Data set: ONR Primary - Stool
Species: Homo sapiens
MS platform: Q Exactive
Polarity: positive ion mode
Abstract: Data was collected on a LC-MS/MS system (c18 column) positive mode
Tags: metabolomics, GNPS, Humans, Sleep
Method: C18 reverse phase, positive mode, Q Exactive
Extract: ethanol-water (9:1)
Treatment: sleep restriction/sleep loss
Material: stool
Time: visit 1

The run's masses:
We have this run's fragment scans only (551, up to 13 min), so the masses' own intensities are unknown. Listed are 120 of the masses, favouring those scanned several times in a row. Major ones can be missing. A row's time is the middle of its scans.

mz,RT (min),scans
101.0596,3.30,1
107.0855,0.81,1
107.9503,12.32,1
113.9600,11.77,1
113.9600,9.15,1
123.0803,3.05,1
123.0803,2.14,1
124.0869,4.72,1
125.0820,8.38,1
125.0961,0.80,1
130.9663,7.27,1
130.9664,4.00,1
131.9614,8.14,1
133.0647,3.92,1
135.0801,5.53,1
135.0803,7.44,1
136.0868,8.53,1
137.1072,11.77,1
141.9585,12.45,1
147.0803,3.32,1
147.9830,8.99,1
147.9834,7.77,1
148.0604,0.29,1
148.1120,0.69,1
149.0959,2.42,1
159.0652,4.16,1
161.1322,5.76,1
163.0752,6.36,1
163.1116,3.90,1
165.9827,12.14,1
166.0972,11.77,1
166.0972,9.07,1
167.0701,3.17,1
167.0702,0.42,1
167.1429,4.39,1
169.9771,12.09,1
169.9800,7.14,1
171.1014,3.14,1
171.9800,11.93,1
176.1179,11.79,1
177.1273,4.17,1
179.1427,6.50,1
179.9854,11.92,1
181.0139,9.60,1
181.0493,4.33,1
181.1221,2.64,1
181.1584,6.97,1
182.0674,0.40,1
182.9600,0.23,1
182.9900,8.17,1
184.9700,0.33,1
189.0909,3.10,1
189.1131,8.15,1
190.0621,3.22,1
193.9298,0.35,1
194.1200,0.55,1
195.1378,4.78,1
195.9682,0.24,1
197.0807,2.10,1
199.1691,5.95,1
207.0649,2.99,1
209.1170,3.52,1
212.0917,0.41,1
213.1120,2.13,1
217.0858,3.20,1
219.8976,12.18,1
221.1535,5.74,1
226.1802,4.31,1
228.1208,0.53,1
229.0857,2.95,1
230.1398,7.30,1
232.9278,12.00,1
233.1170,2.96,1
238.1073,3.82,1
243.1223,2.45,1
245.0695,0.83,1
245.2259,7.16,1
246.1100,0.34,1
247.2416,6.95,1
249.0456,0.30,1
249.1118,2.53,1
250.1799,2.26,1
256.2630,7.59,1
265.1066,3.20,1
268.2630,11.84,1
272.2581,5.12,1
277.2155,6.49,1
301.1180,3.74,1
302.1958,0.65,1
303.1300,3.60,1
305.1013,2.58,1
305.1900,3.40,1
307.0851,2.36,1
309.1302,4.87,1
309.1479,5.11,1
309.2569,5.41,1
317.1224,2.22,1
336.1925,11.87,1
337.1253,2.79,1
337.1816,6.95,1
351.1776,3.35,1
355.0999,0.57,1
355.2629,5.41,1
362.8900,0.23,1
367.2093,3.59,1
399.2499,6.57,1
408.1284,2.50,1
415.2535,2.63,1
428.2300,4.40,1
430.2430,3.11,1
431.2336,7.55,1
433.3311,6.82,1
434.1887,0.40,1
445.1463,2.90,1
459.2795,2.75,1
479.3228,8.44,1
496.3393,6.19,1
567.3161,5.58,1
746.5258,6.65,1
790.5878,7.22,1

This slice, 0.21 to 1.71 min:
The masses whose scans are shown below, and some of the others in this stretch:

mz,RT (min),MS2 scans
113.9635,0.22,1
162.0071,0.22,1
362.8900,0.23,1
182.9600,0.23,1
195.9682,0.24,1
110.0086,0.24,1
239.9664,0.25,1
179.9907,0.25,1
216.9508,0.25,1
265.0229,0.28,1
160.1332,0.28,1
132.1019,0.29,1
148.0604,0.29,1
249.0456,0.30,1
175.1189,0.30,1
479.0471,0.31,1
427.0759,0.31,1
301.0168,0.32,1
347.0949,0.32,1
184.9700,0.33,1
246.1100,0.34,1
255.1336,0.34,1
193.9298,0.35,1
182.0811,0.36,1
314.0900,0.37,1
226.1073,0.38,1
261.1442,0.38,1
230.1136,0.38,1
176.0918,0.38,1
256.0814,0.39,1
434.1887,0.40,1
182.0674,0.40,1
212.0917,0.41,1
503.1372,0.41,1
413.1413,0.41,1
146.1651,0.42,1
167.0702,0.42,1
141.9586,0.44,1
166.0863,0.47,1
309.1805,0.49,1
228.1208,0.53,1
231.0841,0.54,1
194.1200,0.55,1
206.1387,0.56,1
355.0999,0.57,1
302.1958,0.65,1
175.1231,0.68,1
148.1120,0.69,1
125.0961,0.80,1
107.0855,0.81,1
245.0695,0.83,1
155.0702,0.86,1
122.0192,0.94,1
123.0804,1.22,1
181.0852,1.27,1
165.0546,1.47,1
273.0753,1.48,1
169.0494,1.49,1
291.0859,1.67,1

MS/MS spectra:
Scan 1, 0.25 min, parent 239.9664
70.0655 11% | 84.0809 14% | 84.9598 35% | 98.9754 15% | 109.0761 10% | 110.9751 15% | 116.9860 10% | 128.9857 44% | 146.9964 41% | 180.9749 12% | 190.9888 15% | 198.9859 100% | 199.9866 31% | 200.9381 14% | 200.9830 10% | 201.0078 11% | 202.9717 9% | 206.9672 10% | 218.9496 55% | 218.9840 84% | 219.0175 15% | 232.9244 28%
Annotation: Likely inorganic or metal-containing ion. Estimated probability 0.65.

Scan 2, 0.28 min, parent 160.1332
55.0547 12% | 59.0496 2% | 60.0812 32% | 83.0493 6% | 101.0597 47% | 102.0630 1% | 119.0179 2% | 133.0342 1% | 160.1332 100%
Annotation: Ion formula C8H18NO2+; adduct and structure open. Estimated probability 1.00.
Peak formulas, by exact mass: 55.0547 C4H7+ (loss of C4H11NO2); 60.0812 C3H10N+ (loss of C5H8O2); 83.0493 C5H7O+; 101.0597 C5H9O2+ (loss of C3H9N); 160.1332 C8H18NO2+ (precursor)

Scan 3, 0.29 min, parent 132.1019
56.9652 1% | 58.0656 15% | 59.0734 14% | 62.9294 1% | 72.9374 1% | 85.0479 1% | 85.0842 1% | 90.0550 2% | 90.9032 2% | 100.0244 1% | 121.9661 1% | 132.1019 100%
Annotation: Ion formula C6H14NO2+; adduct and structure open. Estimated probability 1.00.
Candidates for C6H13NO2 [M+H]+, with the chance of each: Alanine betaine, CC(C(=O)[O-])[N+](C)(C)C 0.26; something else 0.74
Peak formulas, by exact mass: 58.0656 C3H8N+ (loss of C3H6O2); 90.0550 C3H8NO2+ (loss of C3H6); 132.1019 C6H14NO2+ (precursor)

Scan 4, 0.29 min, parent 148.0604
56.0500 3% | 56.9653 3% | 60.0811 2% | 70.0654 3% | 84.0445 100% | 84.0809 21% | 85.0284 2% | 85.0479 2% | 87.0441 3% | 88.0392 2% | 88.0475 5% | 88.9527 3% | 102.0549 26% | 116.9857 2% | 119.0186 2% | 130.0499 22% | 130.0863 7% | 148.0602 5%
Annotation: C5H9NO4, [M+H]+: glutamic acid or an isomer (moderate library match). NC(CCC(=O)O)C(=O)O. Compound class: Organic acids and derivatives / Carboxylic acids and derivatives.
Peak formulas, by exact mass: 56.0500 C3H6N+ (loss of C2H4O4); 84.0445 C4H6NO+ (loss of CH2O2 + H2O); 85.0284 C4H5O2+ (loss of CH5NO2); 102.0549 C4H8NO2+ (loss of CH2O2); 130.0499 C5H8NO3+ (loss of H2O); 148.0602 C5H10NO4+ (precursor)

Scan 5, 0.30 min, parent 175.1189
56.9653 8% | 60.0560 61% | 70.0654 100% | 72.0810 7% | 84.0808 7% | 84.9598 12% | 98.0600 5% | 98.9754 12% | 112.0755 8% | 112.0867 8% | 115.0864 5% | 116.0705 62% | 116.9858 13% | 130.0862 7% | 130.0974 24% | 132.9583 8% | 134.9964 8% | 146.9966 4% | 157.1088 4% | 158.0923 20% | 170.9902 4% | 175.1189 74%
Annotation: [M+H]+ of C6H14N4O2. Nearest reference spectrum Arginine, N=C(N)NCCCC(N)C(=O)O; the fit is partial, so an isomer is as likely. (Organic acids and derivatives / Carboxylic acids and derivatives).
Peak formulas, by exact mass: 70.0654 C4H8N+ (loss of C2H7N3O2); 72.0810 C4H10N+ (loss of C2H5N3O2); 98.0600 C5H8NO+ (loss of CH7N3O); 112.0867 C5H10N3+ (loss of CH5NO2); 115.0864 C5H11N2O+ (loss of CH4N2O); 116.0705 C5H10NO2+ (loss of CH5N3); 130.0974 C5H12N3O+ (loss of CH3NO); 157.1088 C6H13N4O+ (loss of H2O); 158.0923 C6H12N3O2+ (loss of NH3); 175.1189 C6H15N4O2+ (precursor)

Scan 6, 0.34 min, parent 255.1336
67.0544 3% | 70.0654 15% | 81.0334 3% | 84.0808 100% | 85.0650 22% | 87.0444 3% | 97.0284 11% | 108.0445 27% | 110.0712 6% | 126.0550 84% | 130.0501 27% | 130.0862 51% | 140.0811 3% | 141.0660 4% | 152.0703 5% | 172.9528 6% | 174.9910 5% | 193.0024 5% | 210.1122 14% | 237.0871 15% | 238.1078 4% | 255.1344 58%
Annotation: Ion formula C12H19N2O4+; adduct and structure open. Estimated probability 1.00. Class: Carboxylic acids and derivatives.
Candidates, with the chance of each: NC(CCCC[n+]1cc(O)cc(CO)c1)C(=O)O as [M]+ 0.12; Pyridosine, Cc1cc(=O)c(O)cn1CCCCC(N)C(=O)O as [M+H]+ 0.10; Cc1c(O)c(=O)ccn1CCCCC(N)C(=O)O as [M+H]+ 0.04; something else 0.74
Peak formulas, by exact mass: 70.0654 C4H8N+ (loss of C8H11NO4); 84.0808 C5H10N+ (loss of C7H9NO4); 85.0650 C5H9O+ (loss of C7H10N2O3); 97.0284 C5H5O2+ (loss of C7H14N2O2); 108.0445 C6H6NO+ (loss of C6H13NO3); 126.0550 C6H8NO2+ (loss of C6H11NO2); 130.0501 C5H8NO3+ (loss of C7H11NO); 130.0862 C6H12NO2+ (loss of C6H7NO2); 152.0703 C8H10NO2+ (loss of C4H9NO2); 210.1122 C11H16NO3+ (loss of CH3NO); 238.1078 C12H16NO4+ (loss of NH3); 255.1344 C12H19N2O4+ (precursor)

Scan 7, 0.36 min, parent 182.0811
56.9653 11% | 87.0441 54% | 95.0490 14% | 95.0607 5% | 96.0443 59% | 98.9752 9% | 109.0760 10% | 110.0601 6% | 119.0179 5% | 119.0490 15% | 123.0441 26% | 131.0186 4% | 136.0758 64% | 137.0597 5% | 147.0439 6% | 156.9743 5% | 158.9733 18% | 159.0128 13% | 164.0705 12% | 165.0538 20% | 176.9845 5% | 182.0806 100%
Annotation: Ion formula C9H12NO3+; adduct and structure open. Estimated probability 1.00.
Candidates for C9H11NO3 [M+H]+, with the chance of each: 4-(4-oxo-1-pyridinyl)butanoic acid, O=C(O)CCCn1ccc(=O)cc1 0.06; 4-(2-oxo-1-pyridinyl)butanoic acid, O=C(O)CCCn1ccccc1=O 0.04; O=C([O-])CCC[n+]1cccc(O)c1 (in silico) 0.04; something else 0.86
Peak formulas, by exact mass: 87.0441 C4H7O2+ (loss of C5H5NO); 95.0490 C6H7O+ (loss of C3H5NO2); 96.0443 C5H6NO+ (loss of C4H6O2); 110.0601 C6H8NO+ (loss of C3H4O2); 119.0490 C8H7O+ (loss of CH5NO2); 123.0441 C7H7O2+ (loss of C2H5NO); 136.0758 C8H10NO+ (loss of CH2O2); 137.0597 C8H9O2+ (loss of CH3NO); 147.0439 C9H7O2+ (loss of H2O + NH3); 164.0705 C9H10NO2+ (loss of H2O); 165.0538 C9H9O3+ (loss of NH3); 182.0806 C9H12NO3+ (precursor)

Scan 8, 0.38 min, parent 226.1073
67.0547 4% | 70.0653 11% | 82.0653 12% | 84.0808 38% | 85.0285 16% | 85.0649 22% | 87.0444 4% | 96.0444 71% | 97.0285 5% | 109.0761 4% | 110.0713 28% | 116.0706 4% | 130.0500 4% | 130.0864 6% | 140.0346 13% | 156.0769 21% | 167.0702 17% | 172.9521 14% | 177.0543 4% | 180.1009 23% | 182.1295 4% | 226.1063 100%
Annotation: Ion formula C11H16NO4+; adduct and structure open. Estimated probability 0.99.
Peak formulas, by exact mass: 67.0547 C5H7+ (loss of C6H9NO4); 70.0653 C4H8N+ (loss of C7H8O4); 82.0653 C5H8N+ (loss of C6H8O4); 84.0808 C5H10N+ (loss of C6H6O4); 85.0285 C4H5O2+ (loss of C7H11NO2); 85.0649 C5H9O+ (loss of C6H7NO3); 87.0444 C4H7O2+ (loss of C7H9NO2); 96.0444 C5H6NO+ (loss of C6H10O3); 97.0285 C5H5O2+ (loss of C6H11NO2); 116.0706 C5H10NO2+ (loss of C6H6O2); 130.0500 C5H8NO3+ (loss of C6H8O); 130.0864 C6H12NO2+ (loss of C5H4O2); 140.0346 C6H6NO3+ (loss of C5H10O); 167.0702 C9H11O3+ (loss of C2H5NO); 177.0543 C10H9O3+; 180.1009 C10H14NO2+ (loss of CH2O2); 226.1063 C11H16NO4+ (precursor)

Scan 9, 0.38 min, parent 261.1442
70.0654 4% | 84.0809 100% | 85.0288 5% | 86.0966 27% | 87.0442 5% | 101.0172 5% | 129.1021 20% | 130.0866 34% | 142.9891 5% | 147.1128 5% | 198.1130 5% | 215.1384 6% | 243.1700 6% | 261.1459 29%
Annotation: [M+H]+ of C11H20N2O5; best candidate, uncertain: 6-amino-2-(4-carboxybutanoylamino)hexanoic acid, NCCCCC(NC(=O)CCCC(=O)O)C(=O)O. Estimated probability 0.52. Class: Carboxylic acids and derivatives.
Candidates for C11H20N2O5 [M+H]+, with the chance of each: 6-amino-2-(4-carboxybutanoylamino)hexanoic acid, NCCCCC(NC(=O)CCCC(=O)O)C(=O)O 0.52; 2-amino-6-(4-carboxybutanoylamino)hexanoic acid, NC(CCCCNC(=O)CCCC(=O)O)C(=O)O 0.04; something else 0.44
Peak formulas, by exact mass: 84.0809 C5H10N+ (loss of C6H11NO5); 85.0288 C4H5O2+ (loss of C7H16N2O3); 86.0966 C5H12N+ (loss of C6H9NO5); 87.0442 C4H7O2+ (loss of C7H14N2O3); 129.1021 C6H13N2O+ (loss of C5H8O4); 130.0866 C6H12NO2+ (loss of C5H9NO3); 147.1128 C6H15N2O2+ (loss of C5H6O3); 198.1130 C10H16NO3+ (loss of CH5NO2); 215.1384 C10H19N2O3+ (loss of CH2O2); 261.1459 C11H21N2O5+ (precursor)

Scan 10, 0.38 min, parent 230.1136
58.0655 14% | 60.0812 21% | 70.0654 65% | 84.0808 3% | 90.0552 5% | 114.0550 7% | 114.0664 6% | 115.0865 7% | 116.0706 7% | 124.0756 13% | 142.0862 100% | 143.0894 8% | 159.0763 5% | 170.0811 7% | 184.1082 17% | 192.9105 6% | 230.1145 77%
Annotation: Best ion formula, uncertain: C9H16N3O4+. A better scan would help confirm this. Estimated probability 0.89.
Peak formulas, by exact mass: 58.0655 C3H8N+ (loss of C6H8N2O4); 60.0812 C3H10N+ (loss of C6H6N2O4); 70.0654 C4H8N+ (loss of C5H8N2O4); 90.0552 C3H8NO2+ (loss of C6H8N2O2); 114.0550 C5H8NO2+ (loss of C4H8N2O2); 114.0664 C4H8N3O+ (loss of C5H8O3); 115.0865 C5H11N2O+ (loss of C4H5NO3); 116.0706 C5H10NO2+ (loss of C4H6N2O2); 124.0756 C7H10NO+ (loss of C2H6N2O3); 142.0862 C7H12NO2+ (loss of C2H4N2O2); 159.0763 C6H11N2O3+ (loss of C3H5NO); 170.0811 C8H12NO3+ (loss of CH4N2O); 184.1082 C8H14N3O2+ (loss of CH2O2); 230.1145 C9H16N3O4+ (precursor)

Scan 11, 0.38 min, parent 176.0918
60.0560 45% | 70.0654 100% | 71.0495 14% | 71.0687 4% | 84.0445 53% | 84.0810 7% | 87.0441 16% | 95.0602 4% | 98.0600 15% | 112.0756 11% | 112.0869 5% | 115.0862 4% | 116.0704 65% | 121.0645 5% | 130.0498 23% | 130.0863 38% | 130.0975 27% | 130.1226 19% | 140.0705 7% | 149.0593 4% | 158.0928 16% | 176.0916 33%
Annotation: C7H14NO4+; most likely C7H13NO4 as [M+H]+. No structure assigned. Estimated probability 0.94. Class: Carboxylic acids and derivatives.
Peak formulas, by exact mass: 70.0654 C4H8N+ (loss of C3H6O4); 71.0495 C4H7O+ (loss of C3H7NO3); 84.0445 C4H6NO+ (loss of C3H8O3); 84.0810 C5H10N+ (loss of C2H4O4); 87.0441 C4H7O2+ (loss of C3H7NO2); 98.0600 C5H8NO+ (loss of C2H6O3); 112.0756 C6H10NO+ (loss of CH2O2 + H2O); 116.0704 C5H10NO2+ (loss of C2H4O2); 130.0498 C5H8NO3+ (loss of C2H6O); 130.0863 C6H12NO2+ (loss of CH2O2); 140.0705 C7H10NO2+ (loss of 2 H2O); 176.0916 C7H14NO4+ (precursor)

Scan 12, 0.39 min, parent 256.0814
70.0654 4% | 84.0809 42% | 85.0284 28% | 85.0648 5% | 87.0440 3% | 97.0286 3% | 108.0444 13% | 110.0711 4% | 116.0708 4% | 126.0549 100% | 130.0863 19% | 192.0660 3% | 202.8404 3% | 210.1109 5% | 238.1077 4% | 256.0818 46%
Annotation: Ion formula C11H14NO6+; adduct and structure open. Estimated probability 0.99.
Candidates for C11H13NO6 [M+H]+, with the chance of each: Diroximel, COC(=O)C=CC(=O)OCCN1C(=O)CCC1=O 0.34; 2-(3-hydroxy-2-methyl-4-oxo-1-pyridinyl)pentanedioic acid, Cc1c(O)c(=O)ccn1C(CCC(=O)O)C(=O)O 0.20; something else 0.46
Peak formulas, by exact mass: 70.0654 C4H8N+ (loss of C7H6O6); 84.0809 C5H10N+ (loss of C6H4O6); 85.0284 C4H5O2+ (loss of C7H9NO4); 85.0648 C5H9O+ (loss of C6H5NO5); 108.0444 C6H6NO+ (loss of C5H8O5); 126.0549 C6H8NO2+ (loss of C5H6O4); 256.0818 C11H14NO6+ (precursor)

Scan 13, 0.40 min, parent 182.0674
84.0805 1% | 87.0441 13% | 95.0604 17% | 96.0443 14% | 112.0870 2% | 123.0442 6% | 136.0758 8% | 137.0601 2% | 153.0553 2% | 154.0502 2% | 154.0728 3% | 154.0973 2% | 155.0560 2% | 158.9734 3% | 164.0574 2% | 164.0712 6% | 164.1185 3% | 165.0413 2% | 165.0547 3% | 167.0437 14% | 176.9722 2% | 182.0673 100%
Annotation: C6H8N5O2+; most likely C6H7N5O2 as [M+H]+. No structure assigned. Estimated probability 0.93.
Peak formulas, by exact mass: 95.0604 C5H7N2+ (loss of CHN3O2); 154.0728 C5H8N5O+ (loss of CO); 155.0560 C5H7N4O2+ (loss of HCN); 164.0574 C6H6N5O+ (loss of H2O); 165.0413 C6H5N4O2+ (loss of NH3); 167.0437 C5H5N5O2+•; 182.0673 C6H8N5O2+ (precursor)

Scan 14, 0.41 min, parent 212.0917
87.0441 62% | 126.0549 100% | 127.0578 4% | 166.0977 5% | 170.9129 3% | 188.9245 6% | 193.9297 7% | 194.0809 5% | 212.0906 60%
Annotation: C10H14NO4+; most likely C10H13NO4 as [M+H]+. No structure assigned. Estimated probability 0.90.
Candidates for C10H13NO4 [M+H]+, with the chance of each: 4-(3-hydroxy-2-methyl-4-oxo-1-pyridinyl)butanoic acid, Cc1c(O)c(=O)ccn1CCCC(=O)O 0.12; 4-[5-hydroxy-2-(hydroxymethyl)pyridin-1-ium-1-yl]butanoate, O=C([O-])CCC[n+]1cc(O)ccc1CO 0.04; something else 0.84
Peak formulas, by exact mass: 87.0441 C4H7O2+ (loss of C6H7NO2); 126.0549 C6H8NO2+ (loss of C4H6O2); 194.0809 C10H12NO3+ (loss of H2O); 212.0906 C10H14NO4+ (precursor)

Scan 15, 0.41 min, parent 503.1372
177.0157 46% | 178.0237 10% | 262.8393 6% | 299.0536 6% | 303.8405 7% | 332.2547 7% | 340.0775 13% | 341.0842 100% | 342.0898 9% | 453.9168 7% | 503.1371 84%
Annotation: C19H28NaO14+; most likely C19H28O14 as [M+Na]+. No structure assigned. Estimated probability 0.97. Class: Organooxygen compounds.
Candidates for C19H28O14 [M+Na]+, with the chance of each: COc1cc(O)cc(OC2OC(CO)C(O)C(O)C2O)c1OC1OC(CO)C(O)C(O)C1O (in silico) 0.11; COc1c(OC2OC(CO)C(O)C(O)C2O)ccc(OC2OC(CO)C(O)C(O)C2O)c1O (in silico) 0.04; COc1cc(OC2OC(CO)C(O)C(O)C2O)cc(O)c1OC1OC(CO)C(O)C(O)C1O (in silico) 0.04; something else 0.81
Peak formulas, by exact mass: 177.0157 C7H6NaO4+; 178.0237 C7H7NaO4+•; 299.0536 C16H11O6+; 340.0775 C13H17NaO9+•; 341.0842 C13H18NaO9+ (loss of C6H10O5); 503.1371 C19H28NaO14+ (precursor)

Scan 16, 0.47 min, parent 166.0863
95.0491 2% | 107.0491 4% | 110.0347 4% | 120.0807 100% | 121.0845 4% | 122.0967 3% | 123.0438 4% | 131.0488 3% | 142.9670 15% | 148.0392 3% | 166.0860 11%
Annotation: Ion formula C9H12NO2+; adduct and structure open. Estimated probability 1.00. Class: Carboxylic acids and derivatives.
Peak formulas, by exact mass: 120.0807 C8H10N+ (loss of CH2O2); 166.0860 C9H12NO2+ (precursor)

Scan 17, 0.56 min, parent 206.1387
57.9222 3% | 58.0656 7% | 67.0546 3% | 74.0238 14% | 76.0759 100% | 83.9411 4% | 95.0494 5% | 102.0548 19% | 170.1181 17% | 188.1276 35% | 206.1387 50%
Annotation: Neutral formula C9H19NO4 ([M+H]+); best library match Dexpanthenol, SMILES OCCCNC(=O)C(O)C(C)(C)CO. (Lipids and lipid-like molecules / Fatty Acyls).
Peak formulas, by exact mass: 58.0656 C3H8N+ (loss of C6H12O4); 67.0546 C5H7+; 74.0238 C2H4NO2+ (loss of C7H16O2); 76.0759 C3H10NO+ (loss of C6H10O3); 95.0494 C6H7O+; 102.0548 C4H8NO2+ (*C(=O)NCCCO); 170.1181 C9H16NO2+ (loss of 2 H2O); 188.1276 C9H18NO3+ (loss of H2O); 206.1387 C9H20NO4+ (precursor)

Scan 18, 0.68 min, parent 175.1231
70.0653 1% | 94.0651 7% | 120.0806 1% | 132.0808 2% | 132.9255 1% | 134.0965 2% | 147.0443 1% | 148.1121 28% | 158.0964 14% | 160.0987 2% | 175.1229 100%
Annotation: C11H15N2+; most likely C11H14N2 as [M+H]+. No structure assigned. Estimated probability 0.88.
Peak formulas, by exact mass: 94.0651 C6H8N+ (loss of C5H7N); 120.0806 C8H10N+ (loss of C3H5N); 132.0808 C9H10N+ (loss of C2H5N); 134.0965 C9H12N+ (loss of C2H3N); 148.1121 C10H14N+ (loss of HCN); 158.0964 C11H12N+ (loss of NH3); 175.1229 C11H15N2+ (precursor)

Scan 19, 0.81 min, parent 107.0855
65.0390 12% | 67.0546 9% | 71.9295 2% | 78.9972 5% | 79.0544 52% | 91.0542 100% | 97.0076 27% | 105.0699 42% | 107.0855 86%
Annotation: Ion formula C8H11+; adduct and structure open. Estimated probability 1.00.
Peak formulas, by exact mass: 65.0390 C5H5+ (loss of C3H6); 67.0546 C5H7+ (loss of C3H4); 79.0544 C6H7+ (loss of C2H4); 91.0542 C7H7+ (loss of CH4); 107.0855 C8H11+ (precursor)

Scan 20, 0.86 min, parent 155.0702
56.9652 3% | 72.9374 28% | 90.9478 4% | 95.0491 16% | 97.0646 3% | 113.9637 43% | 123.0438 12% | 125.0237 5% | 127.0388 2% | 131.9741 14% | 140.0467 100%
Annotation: C8H11O3+; most likely C8H10O3 as [M+H]+. No structure assigned. Estimated probability 0.97. Class: Phenols.
Candidates for C8H10O3 [M+H]+, with the chance of each: Syringol, COc1cccc(OC)c1O 0.39; 2,5-Dimethoxyphenol, COc1ccc(OC)c(O)c1 0.06; 2,4-Dimethoxyphenol, COc1ccc(O)c(OC)c1 0.04; something else 0.51
Peak formulas, by exact mass: 95.0491 C6H7O+ (loss of C2H4O2); 123.0438 C7H7O2+ (loss of CH4O); 125.0237 C6H5O3+ (loss of C2H6); 140.0467 C7H8O3+•

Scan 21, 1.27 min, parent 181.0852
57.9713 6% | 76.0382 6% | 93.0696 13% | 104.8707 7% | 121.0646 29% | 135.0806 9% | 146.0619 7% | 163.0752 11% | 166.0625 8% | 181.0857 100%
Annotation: C10H13O3+; most likely C10H12O3 as [M+H]+. No structure assigned. Estimated probability 0.90.
Peak formulas, by exact mass: 93.0696 C7H9+ (loss of C3H4O3); 121.0646 C8H9O+ (loss of C2H4O2); 135.0806 C9H11O+ (loss of CH2O2); 163.0752 C10H11O2+ (loss of H2O); 166.0625 C9H10O3+•; 181.0857 C10H13O3+ (precursor)

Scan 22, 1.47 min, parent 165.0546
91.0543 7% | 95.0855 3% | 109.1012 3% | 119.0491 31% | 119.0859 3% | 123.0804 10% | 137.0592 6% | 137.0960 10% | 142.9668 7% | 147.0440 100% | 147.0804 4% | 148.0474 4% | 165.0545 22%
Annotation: Ion formula C9H9O3+; adduct and structure open. Estimated probability 1.00. Class: Cinnamic acids and derivatives.
Peak formulas, by exact mass: 91.0543 C7H7+ (loss of C2H2O3); 119.0491 C8H7O+ (loss of CH2O2); 137.0592 C8H9O2+ (loss of CO); 147.0440 C9H7O2+ (loss of H2O); 165.0545 C9H9O3+ (precursor)

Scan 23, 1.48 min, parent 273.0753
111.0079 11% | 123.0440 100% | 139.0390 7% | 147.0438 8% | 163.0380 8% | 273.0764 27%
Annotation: Ion formula C15H13O5+; adduct and structure open. Estimated probability 1.00.
Peak formulas, by exact mass: 111.0079 C5H3O3+ (loss of C10H10O2); 123.0440 C7H7O2+ (loss of C8H6O3); 139.0390 C7H7O3+ (loss of C8H6O2); 147.0438 C9H7O2+ (loss of C6H6O3); 163.0380 C9H7O3+ (loss of C6H6O2); 273.0764 C15H13O5+ (precursor)

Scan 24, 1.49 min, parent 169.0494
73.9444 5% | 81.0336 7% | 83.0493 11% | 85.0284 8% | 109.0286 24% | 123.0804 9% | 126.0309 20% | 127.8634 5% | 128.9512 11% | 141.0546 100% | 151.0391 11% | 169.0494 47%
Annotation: C8H9O4+; most likely C8H8O4 as [M+H]+. No structure assigned. Estimated probability 0.80.
Peak formulas, by exact mass: 81.0336 C5H5O+ (loss of C3H4O3); 83.0493 C5H7O+ (loss of C3H2O3); 85.0284 C4H5O2+ (loss of C4H4O2); 109.0286 C6H5O2+ (loss of C2H4O2); 126.0309 C6H6O3+•; 141.0546 C7H9O3+ (loss of CO); 151.0391 C8H7O3+ (loss of H2O); 169.0494 C8H9O4+ (precursor)

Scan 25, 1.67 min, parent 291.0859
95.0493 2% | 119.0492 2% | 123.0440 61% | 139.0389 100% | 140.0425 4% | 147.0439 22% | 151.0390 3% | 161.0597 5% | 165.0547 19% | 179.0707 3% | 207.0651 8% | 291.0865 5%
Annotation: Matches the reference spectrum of epicatechin. Formula C15H14O6, ion [M+H]+, structure Oc1cc(O)c2c(c1)OC(c1ccc(O)c(O)c1)C(O)C2. Alternative with the same formula: 3`,4,4`,5,7-Pentahydroxyflavan (Oc1cc(O)c2c(c1)OC(c1ccc(O)c(O)c1)CC2O). Belongs to Flavonoids.
Peak formulas, by exact mass: 95.0493 C6H7O+ (loss of C9H8O5); 119.0492 C8H7O+ (loss of C7H8O5); 123.0440 C7H7O2+ (loss of C8H8O4); 139.0389 C7H7O3+ (loss of C8H8O3); 147.0439 C9H7O2+ (loss of C6H8O4); 151.0390 C8H7O3+ (loss of C7H8O3); 161.0597 C10H9O2+ (loss of C5H6O4); 165.0547 C9H9O3+ (loss of C6H6O3); 179.0707 C10H11O3+ (loss of C5H4O3); 207.0651 C11H11O4+ (loss of C4H4O2); 291.0865 C15H15O6+ (precursor)

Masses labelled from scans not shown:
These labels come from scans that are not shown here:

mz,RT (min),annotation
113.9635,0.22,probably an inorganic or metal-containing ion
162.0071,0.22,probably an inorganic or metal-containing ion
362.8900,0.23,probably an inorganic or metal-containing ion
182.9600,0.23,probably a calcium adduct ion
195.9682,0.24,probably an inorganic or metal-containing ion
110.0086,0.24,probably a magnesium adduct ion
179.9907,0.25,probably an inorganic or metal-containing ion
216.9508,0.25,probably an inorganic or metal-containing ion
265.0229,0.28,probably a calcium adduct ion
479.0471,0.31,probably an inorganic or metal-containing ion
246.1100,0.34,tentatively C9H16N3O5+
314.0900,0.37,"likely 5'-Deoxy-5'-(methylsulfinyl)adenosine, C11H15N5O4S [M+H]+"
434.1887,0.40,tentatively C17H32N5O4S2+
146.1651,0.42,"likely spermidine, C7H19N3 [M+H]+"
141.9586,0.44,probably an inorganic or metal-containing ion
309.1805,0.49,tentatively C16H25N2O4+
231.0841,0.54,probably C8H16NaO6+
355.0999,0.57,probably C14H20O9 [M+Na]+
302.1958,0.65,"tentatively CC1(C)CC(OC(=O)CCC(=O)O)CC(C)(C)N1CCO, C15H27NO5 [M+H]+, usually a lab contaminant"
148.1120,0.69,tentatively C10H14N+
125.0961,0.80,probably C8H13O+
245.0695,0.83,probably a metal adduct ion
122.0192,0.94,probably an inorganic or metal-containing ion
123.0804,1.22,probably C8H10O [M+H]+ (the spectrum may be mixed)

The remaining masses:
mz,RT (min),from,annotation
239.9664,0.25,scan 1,probably an inorganic or metal-containing ion
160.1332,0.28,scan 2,C8H18NO2+
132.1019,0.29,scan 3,C6H14NO2+
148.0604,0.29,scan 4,"tentatively glutamic acid or an isomer, C5H9NO4 [M+H]+"
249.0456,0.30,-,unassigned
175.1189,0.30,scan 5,"tentatively Arginine or an isomer, C6H14N4O2 [M+H]+"
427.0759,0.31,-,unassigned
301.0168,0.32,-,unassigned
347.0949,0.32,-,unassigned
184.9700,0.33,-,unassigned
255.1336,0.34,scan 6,C12H19N2O4+
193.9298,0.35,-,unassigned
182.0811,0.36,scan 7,C9H12NO3+
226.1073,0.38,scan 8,C11H16NO4+
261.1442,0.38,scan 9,"tentatively 6-amino-2-(4-carboxybutanoylamino)hexanoic acid, C11H20N2O5 [M+H]+"
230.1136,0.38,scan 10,tentatively C9H16N3O4+
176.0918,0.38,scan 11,probably C7H13NO4 [M+H]+
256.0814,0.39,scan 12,C11H14NO6+
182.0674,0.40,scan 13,probably C6H7N5O2 [M+H]+
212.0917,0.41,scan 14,probably C10H13NO4 [M+H]+
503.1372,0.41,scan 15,probably C19H28O14 [M+Na]+
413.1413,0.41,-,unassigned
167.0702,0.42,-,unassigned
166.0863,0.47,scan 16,C9H12NO2+
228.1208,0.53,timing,probably [M+Na]+ of the molecule that gives 206.1387 (putatively Dexpanthenol)
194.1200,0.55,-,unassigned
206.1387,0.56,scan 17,"putatively Dexpanthenol, C9H19NO4 [M+H]+"
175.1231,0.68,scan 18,probably C11H14N2 [M+H]+
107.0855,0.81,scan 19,C8H11+
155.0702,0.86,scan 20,probably C8H10O3 [M+H]+
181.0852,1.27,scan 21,probably C10H12O3 [M+H]+
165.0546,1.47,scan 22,C9H9O3+
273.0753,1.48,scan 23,C15H13O5+
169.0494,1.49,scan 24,probably C8H8O4 [M+H]+
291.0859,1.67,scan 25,"putatively epicatechin or an isomer, C15H14O6 [M+H]+"

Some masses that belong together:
- At 0.56 min, 2 masses probably come from one molecule, putatively Dexpanthenol (C9H19NO4): 206.1387 [M+H]+ and 228.1208 [M+Na]+.